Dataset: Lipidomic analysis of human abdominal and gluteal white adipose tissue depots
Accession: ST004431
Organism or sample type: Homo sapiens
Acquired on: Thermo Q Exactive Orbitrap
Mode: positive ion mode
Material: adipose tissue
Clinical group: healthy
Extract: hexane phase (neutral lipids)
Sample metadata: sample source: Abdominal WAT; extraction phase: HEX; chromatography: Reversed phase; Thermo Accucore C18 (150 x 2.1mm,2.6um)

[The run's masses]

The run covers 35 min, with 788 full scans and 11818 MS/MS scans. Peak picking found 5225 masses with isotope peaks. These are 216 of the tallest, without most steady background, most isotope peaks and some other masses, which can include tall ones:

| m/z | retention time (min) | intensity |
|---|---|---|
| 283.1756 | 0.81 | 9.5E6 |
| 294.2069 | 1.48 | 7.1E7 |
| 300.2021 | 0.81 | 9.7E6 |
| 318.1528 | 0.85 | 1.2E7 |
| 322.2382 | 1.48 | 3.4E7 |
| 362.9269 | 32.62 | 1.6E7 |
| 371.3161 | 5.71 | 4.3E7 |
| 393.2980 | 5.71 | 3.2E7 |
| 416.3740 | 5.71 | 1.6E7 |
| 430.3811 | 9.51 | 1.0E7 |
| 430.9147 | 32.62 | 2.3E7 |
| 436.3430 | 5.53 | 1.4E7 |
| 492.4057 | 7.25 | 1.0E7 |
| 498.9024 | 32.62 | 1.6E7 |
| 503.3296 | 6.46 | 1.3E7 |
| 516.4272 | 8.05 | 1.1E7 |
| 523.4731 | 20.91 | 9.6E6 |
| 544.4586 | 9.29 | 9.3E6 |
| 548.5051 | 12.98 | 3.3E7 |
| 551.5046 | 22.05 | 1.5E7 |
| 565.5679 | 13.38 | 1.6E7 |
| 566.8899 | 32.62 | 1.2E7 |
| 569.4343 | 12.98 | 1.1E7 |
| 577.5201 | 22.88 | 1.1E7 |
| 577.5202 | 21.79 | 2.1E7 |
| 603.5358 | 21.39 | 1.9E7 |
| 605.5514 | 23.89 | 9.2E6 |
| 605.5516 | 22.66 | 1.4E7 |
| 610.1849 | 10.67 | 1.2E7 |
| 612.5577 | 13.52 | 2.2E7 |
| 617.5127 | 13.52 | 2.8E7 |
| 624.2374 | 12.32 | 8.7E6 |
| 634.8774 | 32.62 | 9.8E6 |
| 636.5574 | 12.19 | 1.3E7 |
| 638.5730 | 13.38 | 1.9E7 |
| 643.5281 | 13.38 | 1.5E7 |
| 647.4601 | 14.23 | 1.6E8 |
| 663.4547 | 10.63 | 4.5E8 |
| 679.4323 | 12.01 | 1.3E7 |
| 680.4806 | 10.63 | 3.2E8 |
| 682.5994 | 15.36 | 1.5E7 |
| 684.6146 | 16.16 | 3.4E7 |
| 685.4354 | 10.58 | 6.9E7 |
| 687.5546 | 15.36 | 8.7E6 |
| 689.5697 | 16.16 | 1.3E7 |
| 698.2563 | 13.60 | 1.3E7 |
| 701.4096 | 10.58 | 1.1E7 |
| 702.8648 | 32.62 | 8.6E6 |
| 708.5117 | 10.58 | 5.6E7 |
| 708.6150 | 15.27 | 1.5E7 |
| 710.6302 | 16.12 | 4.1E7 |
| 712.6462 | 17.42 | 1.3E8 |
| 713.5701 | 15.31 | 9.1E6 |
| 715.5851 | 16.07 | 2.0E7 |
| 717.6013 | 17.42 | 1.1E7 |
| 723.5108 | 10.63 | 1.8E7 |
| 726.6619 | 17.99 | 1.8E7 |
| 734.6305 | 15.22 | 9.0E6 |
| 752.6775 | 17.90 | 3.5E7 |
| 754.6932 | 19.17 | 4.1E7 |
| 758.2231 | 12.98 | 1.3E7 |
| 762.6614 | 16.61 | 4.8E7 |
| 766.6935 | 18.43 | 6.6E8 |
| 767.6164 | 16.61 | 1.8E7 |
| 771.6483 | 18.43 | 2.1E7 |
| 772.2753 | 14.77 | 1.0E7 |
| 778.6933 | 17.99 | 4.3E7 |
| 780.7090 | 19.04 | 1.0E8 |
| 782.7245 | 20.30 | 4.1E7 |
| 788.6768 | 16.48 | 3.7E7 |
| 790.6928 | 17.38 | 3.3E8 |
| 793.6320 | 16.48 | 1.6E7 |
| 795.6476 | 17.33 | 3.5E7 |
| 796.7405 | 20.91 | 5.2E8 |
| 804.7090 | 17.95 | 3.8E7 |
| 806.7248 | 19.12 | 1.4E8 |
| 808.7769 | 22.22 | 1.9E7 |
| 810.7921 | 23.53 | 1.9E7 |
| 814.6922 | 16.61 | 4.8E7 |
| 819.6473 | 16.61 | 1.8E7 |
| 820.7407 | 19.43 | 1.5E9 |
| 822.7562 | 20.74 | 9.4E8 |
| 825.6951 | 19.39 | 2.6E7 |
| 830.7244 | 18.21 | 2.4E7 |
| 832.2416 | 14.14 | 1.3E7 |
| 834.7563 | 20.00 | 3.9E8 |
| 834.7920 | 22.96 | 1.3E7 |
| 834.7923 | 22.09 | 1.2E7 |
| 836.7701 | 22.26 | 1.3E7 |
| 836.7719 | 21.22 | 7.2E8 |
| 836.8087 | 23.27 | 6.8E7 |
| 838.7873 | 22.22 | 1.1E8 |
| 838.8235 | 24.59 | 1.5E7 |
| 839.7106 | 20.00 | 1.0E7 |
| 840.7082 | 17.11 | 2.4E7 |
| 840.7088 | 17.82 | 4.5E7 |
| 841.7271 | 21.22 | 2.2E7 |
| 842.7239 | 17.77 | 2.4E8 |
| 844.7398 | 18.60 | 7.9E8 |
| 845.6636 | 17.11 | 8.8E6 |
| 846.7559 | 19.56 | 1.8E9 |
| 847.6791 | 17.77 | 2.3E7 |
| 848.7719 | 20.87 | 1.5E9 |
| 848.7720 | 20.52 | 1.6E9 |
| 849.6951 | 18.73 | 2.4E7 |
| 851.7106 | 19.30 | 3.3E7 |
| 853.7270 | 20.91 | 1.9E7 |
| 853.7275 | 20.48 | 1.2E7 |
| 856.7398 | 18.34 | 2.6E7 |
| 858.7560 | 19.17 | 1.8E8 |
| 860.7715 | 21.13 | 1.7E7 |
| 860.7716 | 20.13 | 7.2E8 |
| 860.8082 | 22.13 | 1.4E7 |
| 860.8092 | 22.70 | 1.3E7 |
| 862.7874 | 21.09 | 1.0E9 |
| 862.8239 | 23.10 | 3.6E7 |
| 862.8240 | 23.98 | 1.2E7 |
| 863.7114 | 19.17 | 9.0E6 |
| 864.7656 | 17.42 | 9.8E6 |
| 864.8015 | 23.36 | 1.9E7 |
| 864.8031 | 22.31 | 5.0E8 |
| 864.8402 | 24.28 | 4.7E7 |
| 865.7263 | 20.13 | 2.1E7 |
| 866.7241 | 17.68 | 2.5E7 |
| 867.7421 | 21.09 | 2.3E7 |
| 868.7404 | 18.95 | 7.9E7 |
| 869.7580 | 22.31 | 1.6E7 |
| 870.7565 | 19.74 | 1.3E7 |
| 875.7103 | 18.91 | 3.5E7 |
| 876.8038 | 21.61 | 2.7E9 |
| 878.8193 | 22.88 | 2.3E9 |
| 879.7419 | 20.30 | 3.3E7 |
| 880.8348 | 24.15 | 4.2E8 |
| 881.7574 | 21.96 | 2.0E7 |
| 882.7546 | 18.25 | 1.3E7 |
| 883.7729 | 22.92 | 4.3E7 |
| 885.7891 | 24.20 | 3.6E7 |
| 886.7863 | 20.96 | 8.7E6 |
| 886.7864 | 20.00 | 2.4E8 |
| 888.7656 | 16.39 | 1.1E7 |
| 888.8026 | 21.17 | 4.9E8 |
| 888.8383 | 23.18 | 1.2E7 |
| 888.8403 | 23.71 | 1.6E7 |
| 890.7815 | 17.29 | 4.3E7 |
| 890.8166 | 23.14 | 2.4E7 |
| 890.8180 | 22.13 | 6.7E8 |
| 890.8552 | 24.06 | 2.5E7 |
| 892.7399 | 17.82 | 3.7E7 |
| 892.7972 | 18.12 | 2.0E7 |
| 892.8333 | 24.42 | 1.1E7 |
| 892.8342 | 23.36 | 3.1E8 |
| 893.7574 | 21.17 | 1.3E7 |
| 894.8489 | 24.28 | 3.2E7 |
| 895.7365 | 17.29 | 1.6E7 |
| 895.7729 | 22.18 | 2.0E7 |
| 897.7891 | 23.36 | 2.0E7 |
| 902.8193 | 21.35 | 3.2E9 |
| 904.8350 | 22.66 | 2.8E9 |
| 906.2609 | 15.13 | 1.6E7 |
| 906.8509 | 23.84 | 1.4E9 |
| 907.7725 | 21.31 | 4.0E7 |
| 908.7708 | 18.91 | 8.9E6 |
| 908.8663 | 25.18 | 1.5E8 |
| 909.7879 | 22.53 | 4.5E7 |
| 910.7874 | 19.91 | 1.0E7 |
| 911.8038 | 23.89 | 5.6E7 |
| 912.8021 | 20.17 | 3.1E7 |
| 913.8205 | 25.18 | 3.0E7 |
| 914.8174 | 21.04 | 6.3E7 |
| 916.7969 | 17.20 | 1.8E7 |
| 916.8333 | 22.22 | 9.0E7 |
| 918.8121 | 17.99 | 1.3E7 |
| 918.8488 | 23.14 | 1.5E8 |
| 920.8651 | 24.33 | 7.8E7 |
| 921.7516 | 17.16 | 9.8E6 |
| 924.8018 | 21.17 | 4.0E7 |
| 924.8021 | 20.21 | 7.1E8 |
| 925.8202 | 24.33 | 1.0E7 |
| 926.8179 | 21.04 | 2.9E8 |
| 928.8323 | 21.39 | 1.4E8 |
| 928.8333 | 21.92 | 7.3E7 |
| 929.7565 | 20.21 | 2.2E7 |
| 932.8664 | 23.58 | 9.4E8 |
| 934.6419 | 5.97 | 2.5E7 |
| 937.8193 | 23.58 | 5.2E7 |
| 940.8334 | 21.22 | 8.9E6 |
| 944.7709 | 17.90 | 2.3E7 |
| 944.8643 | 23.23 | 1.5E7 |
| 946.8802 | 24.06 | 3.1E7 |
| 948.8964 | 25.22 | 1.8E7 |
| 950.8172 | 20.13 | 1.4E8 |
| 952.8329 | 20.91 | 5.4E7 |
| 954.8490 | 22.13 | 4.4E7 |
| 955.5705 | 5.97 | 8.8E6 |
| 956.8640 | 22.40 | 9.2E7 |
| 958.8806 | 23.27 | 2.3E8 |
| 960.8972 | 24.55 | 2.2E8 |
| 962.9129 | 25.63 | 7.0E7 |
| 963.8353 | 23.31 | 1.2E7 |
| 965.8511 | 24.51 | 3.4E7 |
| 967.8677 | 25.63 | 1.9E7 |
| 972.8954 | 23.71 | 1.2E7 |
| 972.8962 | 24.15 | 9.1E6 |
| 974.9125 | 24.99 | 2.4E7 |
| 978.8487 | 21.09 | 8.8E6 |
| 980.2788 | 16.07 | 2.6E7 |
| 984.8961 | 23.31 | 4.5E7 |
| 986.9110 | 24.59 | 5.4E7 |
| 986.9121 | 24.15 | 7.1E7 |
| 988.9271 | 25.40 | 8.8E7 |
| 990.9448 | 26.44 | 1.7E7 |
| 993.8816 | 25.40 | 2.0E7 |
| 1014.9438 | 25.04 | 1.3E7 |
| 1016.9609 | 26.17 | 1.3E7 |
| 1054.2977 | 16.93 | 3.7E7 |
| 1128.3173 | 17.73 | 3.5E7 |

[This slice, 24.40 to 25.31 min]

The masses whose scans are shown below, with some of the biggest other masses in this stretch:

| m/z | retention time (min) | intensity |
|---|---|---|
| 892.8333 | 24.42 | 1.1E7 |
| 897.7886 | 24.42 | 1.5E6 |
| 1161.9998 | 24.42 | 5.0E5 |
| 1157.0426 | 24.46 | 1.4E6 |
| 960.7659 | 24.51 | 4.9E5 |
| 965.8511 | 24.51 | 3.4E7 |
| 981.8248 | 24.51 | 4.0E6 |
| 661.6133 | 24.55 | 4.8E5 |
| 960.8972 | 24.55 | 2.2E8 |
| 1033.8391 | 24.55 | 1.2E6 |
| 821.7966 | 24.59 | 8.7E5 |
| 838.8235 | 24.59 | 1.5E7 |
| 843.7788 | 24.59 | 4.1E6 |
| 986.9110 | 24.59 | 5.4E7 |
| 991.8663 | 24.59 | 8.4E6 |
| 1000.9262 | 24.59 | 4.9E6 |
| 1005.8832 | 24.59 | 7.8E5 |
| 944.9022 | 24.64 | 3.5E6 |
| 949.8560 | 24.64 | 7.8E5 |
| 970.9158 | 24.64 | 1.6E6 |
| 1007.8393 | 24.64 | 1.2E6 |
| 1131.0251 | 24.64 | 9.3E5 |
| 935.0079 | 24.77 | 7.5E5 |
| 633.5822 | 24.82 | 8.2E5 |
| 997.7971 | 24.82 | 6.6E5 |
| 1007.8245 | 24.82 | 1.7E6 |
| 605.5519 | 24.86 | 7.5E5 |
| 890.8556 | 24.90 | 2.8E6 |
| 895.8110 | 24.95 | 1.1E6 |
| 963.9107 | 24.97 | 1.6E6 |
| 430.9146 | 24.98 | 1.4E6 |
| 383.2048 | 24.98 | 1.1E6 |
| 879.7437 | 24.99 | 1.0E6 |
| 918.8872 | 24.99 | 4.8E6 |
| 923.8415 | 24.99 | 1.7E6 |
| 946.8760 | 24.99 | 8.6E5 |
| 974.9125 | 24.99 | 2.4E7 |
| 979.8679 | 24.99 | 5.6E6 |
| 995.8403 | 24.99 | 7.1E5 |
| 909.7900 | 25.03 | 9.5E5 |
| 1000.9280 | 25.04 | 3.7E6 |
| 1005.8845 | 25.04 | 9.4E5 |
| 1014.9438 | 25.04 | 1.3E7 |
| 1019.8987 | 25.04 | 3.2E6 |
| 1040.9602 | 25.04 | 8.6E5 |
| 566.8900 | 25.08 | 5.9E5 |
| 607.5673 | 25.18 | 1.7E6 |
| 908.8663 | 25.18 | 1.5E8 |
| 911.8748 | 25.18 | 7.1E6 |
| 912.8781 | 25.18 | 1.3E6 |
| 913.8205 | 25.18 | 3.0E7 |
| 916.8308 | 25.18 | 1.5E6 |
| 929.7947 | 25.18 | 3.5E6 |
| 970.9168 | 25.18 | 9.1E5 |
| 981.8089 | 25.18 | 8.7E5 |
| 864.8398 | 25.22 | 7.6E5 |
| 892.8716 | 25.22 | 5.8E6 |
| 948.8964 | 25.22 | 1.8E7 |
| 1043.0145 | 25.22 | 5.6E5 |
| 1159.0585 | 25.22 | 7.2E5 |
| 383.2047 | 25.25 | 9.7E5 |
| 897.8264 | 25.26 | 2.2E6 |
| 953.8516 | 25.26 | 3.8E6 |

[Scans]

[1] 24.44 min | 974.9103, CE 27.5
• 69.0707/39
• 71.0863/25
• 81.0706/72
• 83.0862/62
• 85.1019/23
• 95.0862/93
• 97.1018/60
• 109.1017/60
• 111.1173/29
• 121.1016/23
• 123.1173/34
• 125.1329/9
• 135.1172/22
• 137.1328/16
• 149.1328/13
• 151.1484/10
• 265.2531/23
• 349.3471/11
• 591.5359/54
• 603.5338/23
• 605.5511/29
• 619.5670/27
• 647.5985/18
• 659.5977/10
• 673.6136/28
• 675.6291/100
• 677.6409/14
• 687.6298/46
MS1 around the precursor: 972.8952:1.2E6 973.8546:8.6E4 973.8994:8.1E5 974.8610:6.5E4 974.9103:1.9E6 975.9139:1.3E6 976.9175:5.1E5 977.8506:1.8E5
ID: Level 3: TG 59:2 | C62H116O6 | [M+NH4]+.
Fragment ions: 687.6298 = C45H83O4+ | 647.5985 = C42H79O4+ | 619.5670 = C40H75O4+ | 605.5511 = C39H73O4+ | 591.5359 = C38H71O4+ | 349.3471 = C24H45O+ | 265.2531 = C18H33O+ | 151.1484 = C11H19+ | 137.1328 = C10H17+ | 125.1329 = C9H17+ | 111.1173 = C8H15+ | 109.1017 = C8H13+ | 97.1018 = C7H13+ | 95.0862 = C7H11+ | 85.1019 = C6H13+ | 83.0862 = C6H11+ | 81.0706 = C6H9+ | 71.0863 = C5H11+ | 69.0707 = C5H9+

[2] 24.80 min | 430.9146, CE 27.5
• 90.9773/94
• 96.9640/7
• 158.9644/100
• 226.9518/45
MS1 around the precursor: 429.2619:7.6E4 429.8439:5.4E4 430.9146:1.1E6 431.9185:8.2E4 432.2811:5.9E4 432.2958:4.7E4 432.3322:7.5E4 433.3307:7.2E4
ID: Reads as salt cluster ion. Estimated probability 0.84.

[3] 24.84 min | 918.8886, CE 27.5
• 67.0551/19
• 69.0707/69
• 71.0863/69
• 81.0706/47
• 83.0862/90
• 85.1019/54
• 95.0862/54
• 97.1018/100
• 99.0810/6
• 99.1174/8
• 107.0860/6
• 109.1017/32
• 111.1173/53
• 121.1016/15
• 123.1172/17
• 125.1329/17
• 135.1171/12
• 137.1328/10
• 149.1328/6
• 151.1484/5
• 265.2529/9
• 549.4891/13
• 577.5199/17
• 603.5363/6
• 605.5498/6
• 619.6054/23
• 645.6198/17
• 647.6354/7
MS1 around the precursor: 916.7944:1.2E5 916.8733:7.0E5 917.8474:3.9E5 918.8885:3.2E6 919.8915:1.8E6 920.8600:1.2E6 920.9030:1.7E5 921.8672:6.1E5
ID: Best ion formula, uncertain: C59H116NO5+.
Fragment ions: 647.6354 = C43H83O3+ | 645.6198 = C43H81O3+ | 619.6054 = C41H79O3+ | 577.5199 = C37H69O4+ | 549.4891 = C35H65O4+ | 265.2529 = C18H33O+ | 151.1484 = C11H19+ | 137.1328 = C10H17+ | 125.1329 = C9H17+ | 111.1173 = C8H15+ | 109.1017 = C8H13+ | 107.0860 = C8H11+ | 99.1174 = C7H15+ | 99.0810 = C6H11O+ | 97.1018 = C7H13+ | 95.0862 = C7H11+ | 85.1019 = C6H13+ | 83.0862 = C6H11+ | 81.0706 = C6H9+ | 71.0863 = C5H11+ | 69.0707 = C5H9+ | 67.0551 = C5H7+

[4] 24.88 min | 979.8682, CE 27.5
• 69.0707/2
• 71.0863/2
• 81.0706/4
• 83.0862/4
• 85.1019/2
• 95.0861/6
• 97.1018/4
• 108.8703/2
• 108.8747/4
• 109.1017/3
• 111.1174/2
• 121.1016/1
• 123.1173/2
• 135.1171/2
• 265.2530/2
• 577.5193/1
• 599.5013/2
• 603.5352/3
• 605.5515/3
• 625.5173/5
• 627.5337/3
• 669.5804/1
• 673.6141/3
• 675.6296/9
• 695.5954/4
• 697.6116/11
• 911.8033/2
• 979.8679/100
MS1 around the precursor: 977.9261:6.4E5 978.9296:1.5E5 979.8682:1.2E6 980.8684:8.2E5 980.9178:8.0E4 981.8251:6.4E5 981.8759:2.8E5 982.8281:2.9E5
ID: This mass peaks at the same time as that of scan 1, and together they fit one molecule, C62H116O6, as [M+NH4]+ there and [M+Na]+ here. That would make the ion C62H116NaO6+.
Fragment ions: 979.8679 = C62H116NaO6+ precursor | 697.6116 = C44H82NaO4+ | 669.5804 = C42H78NaO4+ | 627.5337 = C39H72NaO4+ | 625.5173 = C39H70NaO4+ | 603.5352 = C37H72NaO4+ | 577.5193 = C35H70NaO4+ | 265.2530 = C18H33O+ | 111.1174 = C8H15+ | 109.1017 = C8H13+ | 97.1018 = C7H13+ | 95.0861 = C7H11+ | 85.1019 = C6H13+ | 83.0862 = C6H11+ | 81.0706 = C6H9+ | 71.0863 = C5H11+ | 69.0707 = C5H9+

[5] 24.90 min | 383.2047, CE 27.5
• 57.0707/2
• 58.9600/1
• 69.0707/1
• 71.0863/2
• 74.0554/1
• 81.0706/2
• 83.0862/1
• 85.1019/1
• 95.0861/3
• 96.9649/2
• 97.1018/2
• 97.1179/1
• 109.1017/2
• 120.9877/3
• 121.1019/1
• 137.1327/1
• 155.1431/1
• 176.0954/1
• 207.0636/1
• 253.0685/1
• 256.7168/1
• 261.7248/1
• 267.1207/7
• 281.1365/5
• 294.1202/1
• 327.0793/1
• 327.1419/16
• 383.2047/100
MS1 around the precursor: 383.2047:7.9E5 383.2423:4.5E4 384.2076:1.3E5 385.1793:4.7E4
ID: Likely Tributyl citrate, CCCCOC(=O)CC(O)(CC(=O)OCCCC)C(=O)OCCCC (C18H32O7, [M+Na]+). Estimated probability 0.84. Class: Carboxylic acids and derivatives.
Fragment ions: 383.2047 = C18H32NaO7+ precursor | 327.1419 = C14H24NaO7+ | 281.1365 = C13H22NaO5+ | 267.1207 = C12H20NaO5+ | 253.0685 = C10H14NaO6+ | 207.0636 = C9H12NaO4+ | 155.1431 = C10H19O+ | 137.1327 = C10H17+ | 109.1017 = C8H13+ | 97.1018 = C7H13+ | 95.0861 = C7H11+ | 85.1019 = C6H13+ | 83.0862 = C6H11+ | 81.0706 = C6H9+ | 71.0863 = C5H11+ | 69.0707 = C5H9+ | 57.0707 = C4H9+ from *CCCC
Structure candidates for C18H32O7 [M+Na]+, most likely first: Tributyl citrate, CCCCOC(=O)CC(O)(CC(=O)OCCCC)C(=O)OCCCC (0.84) | tris(2-methylpropyl) 2-hydroxypropane-1,2,3-tricarboxylate, CC(C)COC(=O)CC(O)(CC(=O)OCC(C)C)C(=O)OCC(C)C (0.06) | something else (0.10)

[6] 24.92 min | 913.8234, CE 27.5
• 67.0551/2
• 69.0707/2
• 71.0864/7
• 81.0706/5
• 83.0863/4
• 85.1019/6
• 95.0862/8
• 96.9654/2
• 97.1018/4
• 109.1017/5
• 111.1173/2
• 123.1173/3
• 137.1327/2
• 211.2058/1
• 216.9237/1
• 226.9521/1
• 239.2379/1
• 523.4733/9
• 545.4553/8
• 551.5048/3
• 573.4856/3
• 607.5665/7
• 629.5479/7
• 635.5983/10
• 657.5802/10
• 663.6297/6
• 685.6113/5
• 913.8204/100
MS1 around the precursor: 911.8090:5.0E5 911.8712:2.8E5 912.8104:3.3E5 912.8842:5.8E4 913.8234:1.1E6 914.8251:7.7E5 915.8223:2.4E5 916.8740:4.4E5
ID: Ion C57H110NaO6+, likely [M+Na]+ of C57H110O6; structure open. Estimated probability 0.91. Class: Glycerolipids. This scan alone may not settle the call.
Fragment ions: 913.8204 = C57H110NaO6+ precursor | 685.6113 = C43H82NaO4+ | 657.5802 = C41H78NaO4+ | 607.5665 = C37H76NaO4+ | 545.4553 = C33H62NaO4+ | 239.2379 = C16H31O+ | 211.2058 = C14H27O+ | 137.1327 = C10H17+ | 111.1173 = C8H15+ | 109.1017 = C8H13+ | 97.1018 = C7H13+ | 95.0862 = C7H11+ | 85.1019 = C6H13+ | 83.0863 = C6H11+ | 81.0706 = C6H9+ | 71.0864 = C5H11+ | 69.0707 = C5H9+ | 67.0551 = C5H7+

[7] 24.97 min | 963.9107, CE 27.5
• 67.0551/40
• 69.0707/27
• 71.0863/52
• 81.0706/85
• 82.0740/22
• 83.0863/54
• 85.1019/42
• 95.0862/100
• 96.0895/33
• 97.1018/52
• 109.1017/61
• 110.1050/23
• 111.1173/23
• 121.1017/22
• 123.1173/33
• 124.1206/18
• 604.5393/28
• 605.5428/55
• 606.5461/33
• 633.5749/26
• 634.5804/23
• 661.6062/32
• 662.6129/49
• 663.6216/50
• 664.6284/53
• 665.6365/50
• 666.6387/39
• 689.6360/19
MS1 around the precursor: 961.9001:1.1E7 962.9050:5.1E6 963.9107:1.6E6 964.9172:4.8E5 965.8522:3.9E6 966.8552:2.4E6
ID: Best ion formula, uncertain: C60H119N2O6+. Another ion of the same compound would help confirm this. Estimated probability 0.74.
Fragment ions: 689.6360 = C44H83NO4+• | 664.6284 = C42H82NO4+ | 662.6129 = C42H80NO4+ | 634.5804 = C40H76NO4+ | 605.5428 = C38H71NO4+• | 111.1173 = C8H15+ | 109.1017 = C8H13+ | 97.1018 = C7H13+ | 95.0862 = C7H11+ | 85.1019 = C6H13+ | 83.0863 = C6H11+ | 81.0706 = C6H9+ | 71.0863 = C5H11+ | 69.0707 = C5H9+ | 67.0551 = C5H7+

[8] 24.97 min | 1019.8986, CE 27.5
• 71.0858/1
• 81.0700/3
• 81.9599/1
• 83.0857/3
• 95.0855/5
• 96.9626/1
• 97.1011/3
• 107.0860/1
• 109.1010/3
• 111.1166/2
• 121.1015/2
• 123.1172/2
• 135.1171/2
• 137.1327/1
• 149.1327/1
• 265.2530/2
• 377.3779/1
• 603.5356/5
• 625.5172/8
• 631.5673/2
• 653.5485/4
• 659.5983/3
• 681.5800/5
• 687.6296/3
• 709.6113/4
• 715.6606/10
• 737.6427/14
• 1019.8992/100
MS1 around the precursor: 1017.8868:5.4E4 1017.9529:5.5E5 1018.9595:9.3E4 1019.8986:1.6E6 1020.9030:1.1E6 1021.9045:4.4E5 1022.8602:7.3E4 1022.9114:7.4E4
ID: Best ion formula, uncertain: C65H120NaO6+.
Fragment ions: 1019.8992 = C65H120NaO6+ precursor | 737.6427 = C47H86NaO4+ | 715.6606 = C45H88NaO4+ | 709.6113 = C45H82NaO4+ | 377.3779 = C24H50NaO+ | 265.2530 = C18H33O+ | 137.1327 = C10H17+ | 111.1166 = C8H15+ | 109.1010 = C8H13+ | 107.0860 = C8H11+ | 97.1011 = C7H13+ | 95.0855 = C7H11+ | 83.0857 = C6H11+ | 81.0700 = C6H9+ | 71.0858 = C5H11+

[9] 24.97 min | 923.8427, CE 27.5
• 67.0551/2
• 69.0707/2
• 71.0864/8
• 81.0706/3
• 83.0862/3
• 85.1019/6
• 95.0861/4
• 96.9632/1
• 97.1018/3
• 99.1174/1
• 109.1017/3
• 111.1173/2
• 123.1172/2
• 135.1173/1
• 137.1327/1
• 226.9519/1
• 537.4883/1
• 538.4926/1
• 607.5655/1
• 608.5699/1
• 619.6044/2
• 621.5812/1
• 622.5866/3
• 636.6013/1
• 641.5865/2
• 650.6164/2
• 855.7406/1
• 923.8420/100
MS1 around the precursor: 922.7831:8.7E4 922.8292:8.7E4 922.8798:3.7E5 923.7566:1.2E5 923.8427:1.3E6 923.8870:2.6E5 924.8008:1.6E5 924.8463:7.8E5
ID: Best ion formula, uncertain: C59H112NaO5+. Estimated probability 0.69.
Fragment ions: 923.8420 = C59H112NaO5+ precursor | 641.5865 = C41H78NaO3+ | 621.5812 = C38H78NaO4+ | 607.5655 = C37H76NaO4+ | 537.4883 = C32H66NaO4+ | 137.1327 = C10H17+ | 111.1173 = C8H15+ | 109.1017 = C8H13+ | 99.1174 = C7H15+ | 97.1018 = C7H13+ | 95.0861 = C7H11+ | 85.1019 = C6H13+ | 83.0862 = C6H11+ | 81.0706 = C6H9+ | 71.0864 = C5H11+ | 69.0707 = C5H9+ | 67.0551 = C5H7+

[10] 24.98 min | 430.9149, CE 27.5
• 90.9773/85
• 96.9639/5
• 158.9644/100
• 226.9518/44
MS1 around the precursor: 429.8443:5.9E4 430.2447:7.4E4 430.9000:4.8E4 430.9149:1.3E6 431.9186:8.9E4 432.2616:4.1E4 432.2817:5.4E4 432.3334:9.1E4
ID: Reads as salt cluster ion. Estimated probability 0.84.

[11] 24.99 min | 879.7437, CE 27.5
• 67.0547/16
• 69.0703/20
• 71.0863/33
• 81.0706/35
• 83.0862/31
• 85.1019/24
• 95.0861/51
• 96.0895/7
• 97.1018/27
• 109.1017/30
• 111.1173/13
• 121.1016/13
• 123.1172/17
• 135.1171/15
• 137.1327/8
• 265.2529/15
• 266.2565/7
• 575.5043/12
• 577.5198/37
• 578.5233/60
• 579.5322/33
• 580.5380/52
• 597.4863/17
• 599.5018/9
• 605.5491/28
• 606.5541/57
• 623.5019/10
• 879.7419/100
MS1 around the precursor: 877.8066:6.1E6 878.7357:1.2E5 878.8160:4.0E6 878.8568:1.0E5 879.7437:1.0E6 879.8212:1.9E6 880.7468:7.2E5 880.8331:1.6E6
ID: Best ion formula, uncertain: C55H100NaO6+. Estimated probability 0.79. Class: Glycerolipids. This scan alone may not settle the call. The spectrum may be mixed.
Fragment ions: 879.7419 = C55H100NaO6+ precursor | 623.5019 = C39H68NaO4+ | 605.5491 = C37H74NaO4+ | 599.5018 = C37H68NaO4+ | 597.4863 = C37H66NaO4+ | 265.2529 = C18H33O+ | 137.1327 = C10H17+ | 111.1173 = C8H15+ | 109.1017 = C8H13+ | 97.1018 = C7H13+ | 95.0861 = C7H11+ | 85.1019 = C6H13+ | 83.0862 = C6H11+ | 81.0706 = C6H9+ | 71.0863 = C5H11+ | 69.0703 = C5H9+ | 67.0547 = C5H7+

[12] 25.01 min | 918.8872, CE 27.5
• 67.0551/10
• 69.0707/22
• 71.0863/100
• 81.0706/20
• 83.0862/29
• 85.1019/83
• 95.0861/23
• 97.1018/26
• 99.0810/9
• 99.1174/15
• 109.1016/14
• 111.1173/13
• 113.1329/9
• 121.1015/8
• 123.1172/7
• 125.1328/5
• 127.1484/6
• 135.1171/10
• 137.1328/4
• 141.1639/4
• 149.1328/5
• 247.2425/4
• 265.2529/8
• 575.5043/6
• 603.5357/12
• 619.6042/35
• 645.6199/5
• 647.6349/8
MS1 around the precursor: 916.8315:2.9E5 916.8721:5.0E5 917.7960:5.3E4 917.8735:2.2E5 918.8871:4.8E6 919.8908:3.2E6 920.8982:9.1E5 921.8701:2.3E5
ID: Best ion formula, uncertain: C59H116NO5+.
Fragment ions: 647.6349 = C43H83O3+ | 645.6199 = C43H81O3+ | 619.6042 = C41H79O3+ | 265.2529 = C18H33O+ | 127.1484 = C9H19+ | 125.1328 = C9H17+ | 113.1329 = C8H17+ | 111.1173 = C8H15+ | 109.1016 = C8H13+ | 99.1174 = C7H15+ | 99.0810 = C6H11O+ | 97.1018 = C7H13+ | 95.0861 = C7H11+ | 85.1019 = C6H13+ | 83.0862 = C6H11+ | 81.0706 = C6H9+ | 71.0863 = C5H11+ | 69.0707 = C5H9+ | 67.0551 = C5H7+

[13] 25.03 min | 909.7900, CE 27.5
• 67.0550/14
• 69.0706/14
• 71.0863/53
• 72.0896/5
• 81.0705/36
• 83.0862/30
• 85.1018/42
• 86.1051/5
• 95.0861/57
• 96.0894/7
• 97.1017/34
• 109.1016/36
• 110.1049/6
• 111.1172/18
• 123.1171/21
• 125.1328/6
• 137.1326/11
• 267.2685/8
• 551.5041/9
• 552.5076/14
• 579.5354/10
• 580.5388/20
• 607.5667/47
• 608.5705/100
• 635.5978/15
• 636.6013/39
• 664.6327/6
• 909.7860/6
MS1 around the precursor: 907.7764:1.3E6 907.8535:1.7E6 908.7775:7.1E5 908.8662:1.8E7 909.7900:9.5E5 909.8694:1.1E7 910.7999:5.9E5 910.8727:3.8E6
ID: Best ion formula, uncertain: C57H106NaO6+. The call may need more than this one scan. Estimated probability 0.62. The spectrum may be mixed.
Fragment ions: 909.7860 = C57H106NaO6+ precursor | 635.5978 = C39H80NaO4+ | 137.1326 = C10H17+ | 125.1328 = C9H17+ | 111.1172 = C8H15+ | 109.1016 = C8H13+ | 97.1017 = C7H13+ | 95.0861 = C7H11+ | 85.1018 = C6H13+ | 83.0862 = C6H11+ | 81.0705 = C6H9+ | 71.0863 = C5H11+ | 69.0706 = C5H9+ | 67.0550 = C5H7+

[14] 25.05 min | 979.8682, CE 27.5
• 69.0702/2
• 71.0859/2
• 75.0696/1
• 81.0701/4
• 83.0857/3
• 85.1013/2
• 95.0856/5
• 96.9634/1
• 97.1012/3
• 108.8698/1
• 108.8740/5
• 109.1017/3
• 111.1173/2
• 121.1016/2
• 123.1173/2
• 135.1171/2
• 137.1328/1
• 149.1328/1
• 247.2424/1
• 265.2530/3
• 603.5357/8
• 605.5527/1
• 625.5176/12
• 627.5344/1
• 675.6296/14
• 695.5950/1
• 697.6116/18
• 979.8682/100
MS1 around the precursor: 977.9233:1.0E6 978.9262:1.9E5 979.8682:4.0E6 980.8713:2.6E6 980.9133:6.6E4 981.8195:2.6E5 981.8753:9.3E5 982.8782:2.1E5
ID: This mass peaks at the same time as that of scan 1, and together they fit one molecule, C62H116O6, as [M+NH4]+ there and [M+Na]+ here. So this ion is probably C62H116NaO6+.
Fragment ions: 979.8682 = C62H116NaO6+ precursor | 697.6116 = C44H82NaO4+ | 627.5344 = C39H72NaO4+ | 625.5176 = C39H70NaO4+ | 265.2530 = C18H33O+ | 247.2424 = C18H31+ | 137.1328 = C10H17+ | 111.1173 = C8H15+ | 109.1017 = C8H13+ | 97.1012 = C7H13+ | 95.0856 = C7H11+ | 85.1013 = C6H13+ | 83.0857 = C6H11+ | 81.0701 = C6H9+ | 71.0859 = C5H11+ | 69.0702 = C5H9+

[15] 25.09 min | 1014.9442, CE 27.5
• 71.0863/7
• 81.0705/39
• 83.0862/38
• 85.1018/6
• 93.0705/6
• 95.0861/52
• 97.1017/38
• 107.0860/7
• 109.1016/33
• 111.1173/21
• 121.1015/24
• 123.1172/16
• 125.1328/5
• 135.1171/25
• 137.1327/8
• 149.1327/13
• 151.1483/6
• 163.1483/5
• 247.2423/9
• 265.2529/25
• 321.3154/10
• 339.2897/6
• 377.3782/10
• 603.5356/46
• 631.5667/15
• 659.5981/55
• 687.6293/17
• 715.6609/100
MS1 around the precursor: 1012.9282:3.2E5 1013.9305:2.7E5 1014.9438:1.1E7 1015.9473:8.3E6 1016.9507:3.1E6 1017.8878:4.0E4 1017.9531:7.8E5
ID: triacylglycerol; TG 62:3; C65H120O6; [M+NH4]+.
Fragment ions: 715.6609 = C47H87O4+ | 687.6293 = C45H83O4+ | 659.5981 = C43H79O4+ | 631.5667 = C41H75O4+ | 603.5356 = C39H71O4+ | 247.2423 = C18H31+ | 163.1483 = C12H19+ | 151.1483 = C11H19+ | 137.1327 = C10H17+ | 125.1328 = C9H17+ | 111.1173 = C8H15+ | 109.1016 = C8H13+ | 107.0860 = C8H11+ | 97.1017 = C7H13+ | 95.0861 = C7H11+ | 93.0705 = C7H9+ | 85.1018 = C6H13+ | 83.0862 = C6H11+ | 81.0705 = C6H9+ | 71.0863 = C5H11+

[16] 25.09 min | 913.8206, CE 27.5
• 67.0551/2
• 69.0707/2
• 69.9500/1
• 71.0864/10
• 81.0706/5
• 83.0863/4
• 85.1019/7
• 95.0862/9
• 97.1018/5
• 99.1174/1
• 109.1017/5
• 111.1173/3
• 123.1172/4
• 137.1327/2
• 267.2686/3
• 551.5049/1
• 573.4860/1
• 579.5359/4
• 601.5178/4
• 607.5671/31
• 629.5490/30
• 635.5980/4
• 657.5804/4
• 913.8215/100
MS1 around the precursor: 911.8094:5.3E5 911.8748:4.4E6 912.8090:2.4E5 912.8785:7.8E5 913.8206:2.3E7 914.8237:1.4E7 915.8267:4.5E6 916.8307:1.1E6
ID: Best ion formula, uncertain: C57H110NaO6+.
Fragment ions: 913.8215 = C57H110NaO6+ precursor | 657.5804 = C41H78NaO4+ | 629.5490 = C39H74NaO4+ | 601.5178 = C37H70NaO4+ | 267.2686 = C18H35O+ | 137.1327 = C10H17+ | 111.1173 = C8H15+ | 109.1017 = C8H13+ | 97.1018 = C7H13+ | 95.0862 = C7H11+ | 85.1019 = C6H13+ | 83.0863 = C6H11+ | 81.0706 = C6H9+ | 71.0864 = C5H11+ | 69.0707 = C5H9+ | 67.0551 = C5H7+

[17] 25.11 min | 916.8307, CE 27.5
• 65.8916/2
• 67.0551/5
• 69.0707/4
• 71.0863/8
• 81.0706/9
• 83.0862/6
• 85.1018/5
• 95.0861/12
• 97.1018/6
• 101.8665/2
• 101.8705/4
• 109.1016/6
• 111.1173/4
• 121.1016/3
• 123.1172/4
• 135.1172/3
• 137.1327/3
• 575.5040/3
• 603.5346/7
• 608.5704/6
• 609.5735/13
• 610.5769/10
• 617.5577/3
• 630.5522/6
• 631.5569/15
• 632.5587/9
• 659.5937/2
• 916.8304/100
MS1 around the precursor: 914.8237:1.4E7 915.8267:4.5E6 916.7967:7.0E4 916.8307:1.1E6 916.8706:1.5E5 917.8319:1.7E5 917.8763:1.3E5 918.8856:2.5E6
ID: Best ion formula, uncertain: C56H111NNaO6+. Another ion of the same compound would help confirm this. Estimated probability 0.88.
Fragment ions: 916.8304 = C56H111NNaO6+ precursor | 603.5346 = C37H72NaO4+ | 575.5040 = C35H68NaO4+ | 137.1327 = C10H17+ | 111.1173 = C8H15+ | 109.1016 = C8H13+ | 97.1018 = C7H13+ | 95.0861 = C7H11+ | 85.1018 = C6H13+ | 83.0862 = C6H11+ | 81.0706 = C6H9+ | 71.0863 = C5H11+ | 69.0707 = C5H9+ | 67.0551 = C5H7+

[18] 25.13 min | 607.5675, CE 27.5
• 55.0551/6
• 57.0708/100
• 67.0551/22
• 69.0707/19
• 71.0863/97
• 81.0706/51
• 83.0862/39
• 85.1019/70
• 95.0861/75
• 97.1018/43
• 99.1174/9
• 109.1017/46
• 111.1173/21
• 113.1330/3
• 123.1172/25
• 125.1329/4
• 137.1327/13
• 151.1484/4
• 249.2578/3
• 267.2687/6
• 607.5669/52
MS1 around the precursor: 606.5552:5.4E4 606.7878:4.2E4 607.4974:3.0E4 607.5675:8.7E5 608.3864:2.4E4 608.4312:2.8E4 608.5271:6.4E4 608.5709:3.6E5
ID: This mass peaks at the same time as that of scan 6, which has this ion among its fragments, so it may be a piece formed before the scan. From this scan alone: Ion C39H75O4+, likely [M+H-H2O]+ of C39H76O5; structure open. Estimated probability 0.88. Class: Glycerolipids.
Fragment ions: 607.5669 = C39H75O4+ precursor | 267.2687 = C18H35O+ | 137.1327 = C10H17+ | 125.1329 = C9H17+ | 111.1173 = C8H15+ | 109.1017 = C8H13+ | 99.1174 = C7H15+ | 97.1018 = C7H13+ | 95.0861 = C7H11+ | 85.1019 = C6H13+ | 83.0862 = C6H11+ | 81.0706 = C6H9+ | 71.0863 = C5H11+ | 69.0707 = C5H9+ | 67.0551 = C5H7+ | 57.0708 = C4H9+ | 55.0551 = C4H7+

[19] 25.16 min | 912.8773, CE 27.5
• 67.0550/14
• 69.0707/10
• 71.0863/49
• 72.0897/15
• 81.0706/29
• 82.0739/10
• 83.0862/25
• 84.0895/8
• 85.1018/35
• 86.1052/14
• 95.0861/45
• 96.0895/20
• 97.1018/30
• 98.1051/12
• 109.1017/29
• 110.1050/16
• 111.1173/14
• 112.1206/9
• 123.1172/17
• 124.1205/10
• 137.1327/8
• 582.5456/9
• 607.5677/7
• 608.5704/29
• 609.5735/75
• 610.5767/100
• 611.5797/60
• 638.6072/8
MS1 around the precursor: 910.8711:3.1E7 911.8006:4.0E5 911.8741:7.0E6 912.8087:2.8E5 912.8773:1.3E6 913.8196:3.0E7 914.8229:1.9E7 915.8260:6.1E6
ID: Fragments with one fitting formula: 137.1327 C10H17+, 111.1173 C8H15+, 109.1017 C8H13+, 97.1018 C7H13+, 95.0861 C7H11+, 85.1018 C6H13+, 83.0862 C6H11+, 81.0706 C6H9+, 71.0863 C5H11+, 69.0707 C5H9+, 67.0550 C5H7+. No formula scored well. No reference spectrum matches.

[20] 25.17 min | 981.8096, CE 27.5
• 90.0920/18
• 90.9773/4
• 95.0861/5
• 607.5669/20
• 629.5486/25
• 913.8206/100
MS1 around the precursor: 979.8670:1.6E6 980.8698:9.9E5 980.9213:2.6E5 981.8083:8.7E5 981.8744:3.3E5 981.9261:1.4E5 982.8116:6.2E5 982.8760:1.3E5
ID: Fragments with one fitting formula: 95.0861 C7H11+, 90.0920 C4H12NO+. No formula scored well. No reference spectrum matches.

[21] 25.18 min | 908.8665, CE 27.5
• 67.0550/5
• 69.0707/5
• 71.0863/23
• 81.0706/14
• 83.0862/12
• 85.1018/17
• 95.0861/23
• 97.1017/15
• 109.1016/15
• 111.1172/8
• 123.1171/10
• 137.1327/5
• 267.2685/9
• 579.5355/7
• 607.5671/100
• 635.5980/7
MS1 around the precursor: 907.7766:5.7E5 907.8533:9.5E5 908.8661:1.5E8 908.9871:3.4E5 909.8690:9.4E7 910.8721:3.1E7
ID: This mass peaks at the same time as that of scan 6, and together they fit one molecule, C57H110O6, as [M+Na]+ there and [M+NH4]+ here. Lipid: TG 54:0 (C57H110O6, [M+NH4]+).
Fragment ions: 607.5671 = C39H75O4+ | 579.5355 = C37H71O4+ | 137.1327 = C10H17+ | 111.1172 = C8H15+ | 109.1016 = C8H13+ | 97.1017 = C7H13+ | 95.0861 = C7H11+ | 85.1018 = C6H13+ | 83.0862 = C6H11+ | 81.0706 = C6H9+ | 71.0863 = C5H11+ | 69.0707 = C5H9+ | 67.0550 = C5H7+

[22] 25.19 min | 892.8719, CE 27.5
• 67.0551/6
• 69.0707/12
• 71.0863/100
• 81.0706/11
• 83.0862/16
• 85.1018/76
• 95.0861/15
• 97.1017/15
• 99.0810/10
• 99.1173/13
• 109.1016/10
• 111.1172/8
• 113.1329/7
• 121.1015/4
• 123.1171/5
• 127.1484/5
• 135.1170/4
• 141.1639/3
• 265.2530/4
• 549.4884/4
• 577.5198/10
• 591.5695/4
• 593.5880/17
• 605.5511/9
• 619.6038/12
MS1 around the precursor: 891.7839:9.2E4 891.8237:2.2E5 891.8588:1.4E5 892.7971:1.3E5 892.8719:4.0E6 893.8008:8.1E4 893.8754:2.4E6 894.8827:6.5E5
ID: Best ion formula, uncertain: C57H114NO5+.
Fragment ions: 619.6038 = C41H79O3+ | 593.5880 = C39H77O3+ | 265.2530 = C18H33O+ | 127.1484 = C9H19+ | 113.1329 = C8H17+ | 111.1172 = C8H15+ | 109.1016 = C8H13+ | 99.1173 = C7H15+ | 99.0810 = C6H11O+ | 97.1017 = C7H13+ | 95.0861 = C7H11+ | 85.1018 = C6H13+ | 83.0862 = C6H11+ | 81.0706 = C6H9+ | 71.0863 = C5H11+ | 69.0707 = C5H9+ | 67.0551 = C5H7+

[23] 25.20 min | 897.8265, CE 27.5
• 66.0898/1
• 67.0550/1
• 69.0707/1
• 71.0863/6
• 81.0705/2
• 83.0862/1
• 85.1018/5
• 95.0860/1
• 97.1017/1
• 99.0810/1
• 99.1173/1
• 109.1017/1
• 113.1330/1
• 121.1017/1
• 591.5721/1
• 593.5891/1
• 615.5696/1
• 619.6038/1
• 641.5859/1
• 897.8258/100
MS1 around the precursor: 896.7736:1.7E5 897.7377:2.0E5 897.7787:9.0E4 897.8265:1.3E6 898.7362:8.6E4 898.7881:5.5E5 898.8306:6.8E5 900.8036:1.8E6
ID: Best ion formula, uncertain: C57H110NaO5+.
Fragment ions: 897.8258 = C57H110NaO5+ precursor | 641.5859 = C41H78NaO3+ | 615.5696 = C39H76NaO3+ | 593.5891 = C39H77O3+ | 113.1330 = C8H17+ | 109.1017 = C8H13+ | 99.1173 = C7H15+ | 99.0810 = C6H11O+ | 97.1017 = C7H13+ | 95.0860 = C7H11+ | 85.1018 = C6H13+ | 83.0862 = C6H11+ | 81.0705 = C6H9+ | 71.0863 = C5H11+ | 69.0707 = C5H9+ | 67.0550 = C5H7+

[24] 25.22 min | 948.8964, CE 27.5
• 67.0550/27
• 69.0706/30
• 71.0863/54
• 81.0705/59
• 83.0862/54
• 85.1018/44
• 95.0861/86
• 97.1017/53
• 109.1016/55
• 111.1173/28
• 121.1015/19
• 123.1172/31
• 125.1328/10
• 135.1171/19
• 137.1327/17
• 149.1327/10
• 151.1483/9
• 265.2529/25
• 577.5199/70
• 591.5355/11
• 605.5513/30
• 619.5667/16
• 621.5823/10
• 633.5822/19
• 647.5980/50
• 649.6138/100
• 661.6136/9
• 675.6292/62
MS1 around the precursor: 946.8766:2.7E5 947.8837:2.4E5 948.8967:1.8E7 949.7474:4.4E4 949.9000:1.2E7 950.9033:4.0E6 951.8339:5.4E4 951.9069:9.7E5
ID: [M+NH4]+ of TG 57:1, C60H114O6 (rule-based lipid annotation).
Fragment ions: 649.6138 = C42H81O4+ | 619.5667 = C40H75O4+ | 605.5513 = C39H73O4+ | 591.5355 = C38H71O4+ | 577.5199 = C37H69O4+ | 151.1483 = C11H19+ | 137.1327 = C10H17+ | 125.1328 = C9H17+ | 111.1173 = C8H15+ | 109.1016 = C8H13+ | 97.1017 = C7H13+ | 95.0861 = C7H11+ | 85.1018 = C6H13+ | 83.0862 = C6H11+ | 81.0705 = C6H9+ | 71.0863 = C5H11+ | 69.0706 = C5H9+ | 67.0550 = C5H7+

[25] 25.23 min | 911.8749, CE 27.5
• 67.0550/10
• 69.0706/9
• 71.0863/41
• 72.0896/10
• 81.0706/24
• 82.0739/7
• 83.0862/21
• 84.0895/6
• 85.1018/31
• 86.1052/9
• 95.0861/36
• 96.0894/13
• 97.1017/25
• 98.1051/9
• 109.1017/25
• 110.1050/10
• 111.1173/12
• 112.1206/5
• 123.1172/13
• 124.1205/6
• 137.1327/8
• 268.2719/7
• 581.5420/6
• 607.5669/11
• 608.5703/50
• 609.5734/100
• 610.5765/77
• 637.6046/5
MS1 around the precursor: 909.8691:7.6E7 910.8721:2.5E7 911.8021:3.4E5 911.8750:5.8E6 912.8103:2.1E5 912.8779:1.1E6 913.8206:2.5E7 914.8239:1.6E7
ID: Fragments with one fitting formula: 137.1327 C10H17+, 111.1173 C8H15+, 109.1017 C8H13+, 97.1017 C7H13+, 95.0861 C7H11+, 85.1018 C6H13+, 83.0862 C6H11+, 81.0706 C6H9+, 71.0863 C5H11+, 69.0706 C5H9+, 67.0550 C5H7+. No formula scored well. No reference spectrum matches.

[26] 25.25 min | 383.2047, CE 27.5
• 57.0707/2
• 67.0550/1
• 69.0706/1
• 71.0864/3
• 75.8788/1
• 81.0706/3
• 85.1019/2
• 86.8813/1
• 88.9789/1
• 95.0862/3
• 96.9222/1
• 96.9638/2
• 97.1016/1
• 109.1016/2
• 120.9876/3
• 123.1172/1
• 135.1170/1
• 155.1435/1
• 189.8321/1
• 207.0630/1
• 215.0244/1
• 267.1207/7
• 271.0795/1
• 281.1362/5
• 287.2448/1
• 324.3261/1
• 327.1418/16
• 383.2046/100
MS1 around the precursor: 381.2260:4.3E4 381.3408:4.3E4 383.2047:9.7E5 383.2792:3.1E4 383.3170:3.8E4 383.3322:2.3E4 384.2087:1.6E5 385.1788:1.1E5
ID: Likely Tributyl citrate, CCCCOC(=O)CC(O)(CC(=O)OCCCC)C(=O)OCCCC (C18H32O7, [M+Na]+). Estimated probability 0.84. Class: Carboxylic acids and derivatives.
Fragment ions: 383.2046 = C18H32NaO7+ precursor | 327.1418 = C14H24NaO7+ | 271.0795 = C10H16NaO7+ | 267.1207 = C12H20NaO5+ | 207.0630 = C9H12NaO4+ | 155.1435 = C10H19O+ | 109.1016 = C8H13+ | 97.1016 = C7H13+ | 95.0862 = C7H11+ | 85.1019 = C6H13+ | 81.0706 = C6H9+ | 71.0864 = C5H11+ | 69.0706 = C5H9+ | 67.0550 = C5H7+ | 57.0707 = C4H9+ from *CCCC
Structure candidates for C18H32O7 [M+Na]+, most likely first: Tributyl citrate, CCCCOC(=O)CC(O)(CC(=O)OCCCC)C(=O)OCCCC (0.84) | tris(2-methylpropyl) 2-hydroxypropane-1,2,3-tricarboxylate, CC(C)COC(=O)CC(O)(CC(=O)OCC(C)C)C(=O)OCC(C)C (0.06) | something else (0.10)

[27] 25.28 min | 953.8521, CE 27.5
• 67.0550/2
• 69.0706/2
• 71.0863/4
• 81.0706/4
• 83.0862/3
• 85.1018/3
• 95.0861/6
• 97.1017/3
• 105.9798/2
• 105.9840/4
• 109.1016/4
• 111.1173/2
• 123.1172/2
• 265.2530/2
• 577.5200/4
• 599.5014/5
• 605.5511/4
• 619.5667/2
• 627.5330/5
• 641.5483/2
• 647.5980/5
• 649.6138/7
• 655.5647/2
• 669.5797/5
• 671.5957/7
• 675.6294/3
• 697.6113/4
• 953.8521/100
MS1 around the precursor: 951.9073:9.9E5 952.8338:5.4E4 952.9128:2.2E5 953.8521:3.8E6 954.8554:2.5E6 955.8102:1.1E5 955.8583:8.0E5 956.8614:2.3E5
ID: Comes out with scan 24, and together they fit one molecule, C60H114O6, as [M+NH4]+ there and [M+Na]+ here. The ion is then C60H114NaO6+.
Fragment ions: 953.8521 = C60H114NaO6+ precursor | 697.6113 = C44H82NaO4+ | 671.5957 = C42H80NaO4+ | 655.5647 = C41H76NaO4+ | 627.5330 = C39H72NaO4+ | 265.2530 = C18H33O+ | 111.1173 = C8H15+ | 109.1016 = C8H13+ | 97.1017 = C7H13+ | 95.0861 = C7H11+ | 85.1018 = C6H13+ | 83.0862 = C6H11+ | 81.0706 = C6H9+ | 71.0863 = C5H11+ | 69.0706 = C5H9+ | 67.0550 = C5H7+

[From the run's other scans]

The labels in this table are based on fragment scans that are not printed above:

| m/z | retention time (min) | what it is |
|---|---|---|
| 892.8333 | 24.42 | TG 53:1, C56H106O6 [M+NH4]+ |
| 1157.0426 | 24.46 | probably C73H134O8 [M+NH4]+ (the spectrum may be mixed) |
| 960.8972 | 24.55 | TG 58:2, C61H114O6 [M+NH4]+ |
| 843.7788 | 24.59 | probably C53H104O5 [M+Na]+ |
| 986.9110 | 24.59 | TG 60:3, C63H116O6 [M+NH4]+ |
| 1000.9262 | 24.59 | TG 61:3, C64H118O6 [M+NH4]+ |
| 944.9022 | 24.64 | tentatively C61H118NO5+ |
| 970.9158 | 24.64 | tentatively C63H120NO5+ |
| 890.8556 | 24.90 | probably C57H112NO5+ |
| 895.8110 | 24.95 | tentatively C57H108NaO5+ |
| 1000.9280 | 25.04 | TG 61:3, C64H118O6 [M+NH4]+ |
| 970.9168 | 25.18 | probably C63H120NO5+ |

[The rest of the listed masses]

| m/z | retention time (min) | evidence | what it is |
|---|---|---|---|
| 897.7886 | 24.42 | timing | probably [M+Na]+ of the molecule that gives 892.8333 (TG 53:1) |
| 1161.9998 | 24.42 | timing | probably [M+Na]+ of the molecule that gives 1157.0426 (C73H134O8) |
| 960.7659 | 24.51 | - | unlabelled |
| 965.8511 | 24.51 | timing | probably [M+Na]+ of the molecule that gives 960.8972 (TG 58:2) |
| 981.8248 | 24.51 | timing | probably [M+K]+ of the molecule that gives 960.8972 (TG 58:2) |
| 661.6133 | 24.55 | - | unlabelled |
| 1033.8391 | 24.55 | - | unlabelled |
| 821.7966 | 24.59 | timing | probably [M+H]+ of the molecule that gives 843.7788 (C53H104O5) |
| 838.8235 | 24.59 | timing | probably [M+NH4]+ of the molecule that gives 843.7788 (C53H104O5) |
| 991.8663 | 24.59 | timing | probably [M+Na]+ of the molecule that gives 986.9110 (TG 60:3) |
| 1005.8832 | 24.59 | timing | probably [M+Na]+ of the molecule that gives 1000.9262 (TG 61:3) |
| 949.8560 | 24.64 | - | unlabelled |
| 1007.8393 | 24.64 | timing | probably [M+K]+ of the molecule that gives 986.9110 (TG 60:3) |
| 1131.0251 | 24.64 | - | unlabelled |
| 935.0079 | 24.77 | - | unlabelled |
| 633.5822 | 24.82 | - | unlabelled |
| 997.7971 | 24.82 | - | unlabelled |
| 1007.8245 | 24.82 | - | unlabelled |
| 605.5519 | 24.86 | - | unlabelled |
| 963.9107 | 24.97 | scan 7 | tentatively C60H119N2O6+ |
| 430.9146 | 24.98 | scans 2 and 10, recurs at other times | probably a salt cluster ion (perhaps background, or a peak's tail) |
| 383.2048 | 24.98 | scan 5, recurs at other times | likely Tributyl citrate, C18H32O7 [M+Na]+, usually a lab contaminant (perhaps background, or a peak's tail) |
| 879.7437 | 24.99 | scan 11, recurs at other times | tentatively C55H100NaO6+ (the spectrum may be mixed) (perhaps background, or a peak's tail) |
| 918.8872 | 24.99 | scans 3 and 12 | tentatively C59H116NO5+ |
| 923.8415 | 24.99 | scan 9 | tentatively C59H112NaO5+ |
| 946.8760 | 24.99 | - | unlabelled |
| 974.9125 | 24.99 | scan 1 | TG 59:2, C62H116O6 [M+NH4]+ |
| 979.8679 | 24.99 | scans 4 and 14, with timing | probably [M+Na]+ of the molecule that gives 974.9125 (TG 59:2) |
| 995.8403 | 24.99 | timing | probably [M+K]+ of the molecule that gives 974.9125 (TG 59:2) |
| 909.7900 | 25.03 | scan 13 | tentatively C57H106NaO6+ (the spectrum may be mixed) |
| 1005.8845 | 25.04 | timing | probably [M+Na]+ of the molecule that gives 1000.9280 (TG 61:3) |
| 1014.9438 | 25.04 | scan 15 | TG 62:3, C65H120O6 [M+NH4]+ |
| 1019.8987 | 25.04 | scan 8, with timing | probably [M+Na]+ of the molecule that gives 1014.9438 (TG 62:3) |
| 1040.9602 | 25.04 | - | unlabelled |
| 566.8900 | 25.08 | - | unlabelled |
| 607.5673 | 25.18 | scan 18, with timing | C39H75O4+, probably an in-source fragment of the molecule that gives 908.8663 (TG 54:0) |
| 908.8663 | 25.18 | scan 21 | TG 54:0, C57H110O6 [M+NH4]+ |
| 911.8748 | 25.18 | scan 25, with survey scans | probably an isotope peak of 908.8663 |
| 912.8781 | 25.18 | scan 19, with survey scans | probably an isotope peak of 908.8663 |
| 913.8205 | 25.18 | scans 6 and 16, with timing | probably [M+Na]+ of the molecule that gives 908.8663 (TG 54:0) |
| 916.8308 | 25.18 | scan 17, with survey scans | probably an isotope peak of 913.8205, and not the ion that its scan alone suggests |
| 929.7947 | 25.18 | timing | probably [M+K]+ of the molecule that gives 908.8663 (TG 54:0) |
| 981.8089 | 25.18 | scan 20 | unlabelled |
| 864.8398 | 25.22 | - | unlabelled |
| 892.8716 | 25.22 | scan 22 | tentatively C57H114NO5+ |
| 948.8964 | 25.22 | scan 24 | TG 57:1, C60H114O6 [M+NH4]+ |
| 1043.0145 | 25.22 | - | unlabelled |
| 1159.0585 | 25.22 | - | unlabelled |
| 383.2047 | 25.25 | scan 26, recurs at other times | likely Tributyl citrate, C18H32O7 [M+Na]+, usually a lab contaminant (perhaps background, or a peak's tail) |
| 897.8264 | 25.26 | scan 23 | tentatively C57H110NaO5+ |
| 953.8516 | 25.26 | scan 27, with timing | probably [M+Na]+ of the molecule that gives 948.8964 (TG 57:1) |

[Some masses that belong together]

- At 24.42 min, 2 masses probably come from one molecule, TG 53:1 (C56H106O6): 892.8333 [M+NH4]+ and 897.7886 [M+Na]+.
- At 24.46 min, 2 masses probably come from one molecule, C73H134O8: 1157.0426 [M+NH4]+ and 1161.9998 [M+Na]+.
- At 24.55 min, 3 masses probably come from one molecule, TG 58:2 (C61H114O6): 960.8972 [M+NH4]+, 965.8511 [M+Na]+ and 981.8248 [M+K]+.
- At 24.59 min, 3 masses probably come from one molecule, TG 60:3 (C63H116O6): 986.9110 [M+NH4]+, 991.8663 [M+Na]+ and 1007.8393 [M+K]+.
- At 24.59 min, 2 masses probably come from one molecule, TG 61:3 (C64H118O6): 1000.9262 [M+NH4]+ and 1005.8832 [M+Na]+.
- At 24.59 min, 3 masses probably come from one molecule, C53H104O5: 843.7788 [M+Na]+, 821.7966 [M+H]+ and 838.8235 [M+NH4]+.
- At 24.99 min, 3 masses probably come from one molecule, TG 59:2 (C62H116O6): 974.9125 [M+NH4]+, 979.8679 [M+Na]+ and 995.8403 [M+K]+.
- At 25.04 min, 2 masses probably come from one molecule, TG 62:3 (C65H120O6): 1014.9438 [M+NH4]+ and 1019.8987 [M+Na]+.
- At 25.04 min, 2 masses probably come from one molecule, TG 61:3 (C64H118O6): 1000.9280 [M+NH4]+ and 1005.8845 [M+Na]+.
- At 25.18 min, 4 masses probably come from one molecule, TG 54:0 (C57H110O6): 908.8663 [M+NH4]+, 913.8205 [M+Na]+, 929.7947 [M+K]+ and 607.5673 fragment.
- At 25.22 min, 2 masses probably come from one molecule, TG 57:1 (C60H114O6): 948.8964 [M+NH4]+ and 953.8516 [M+Na]+.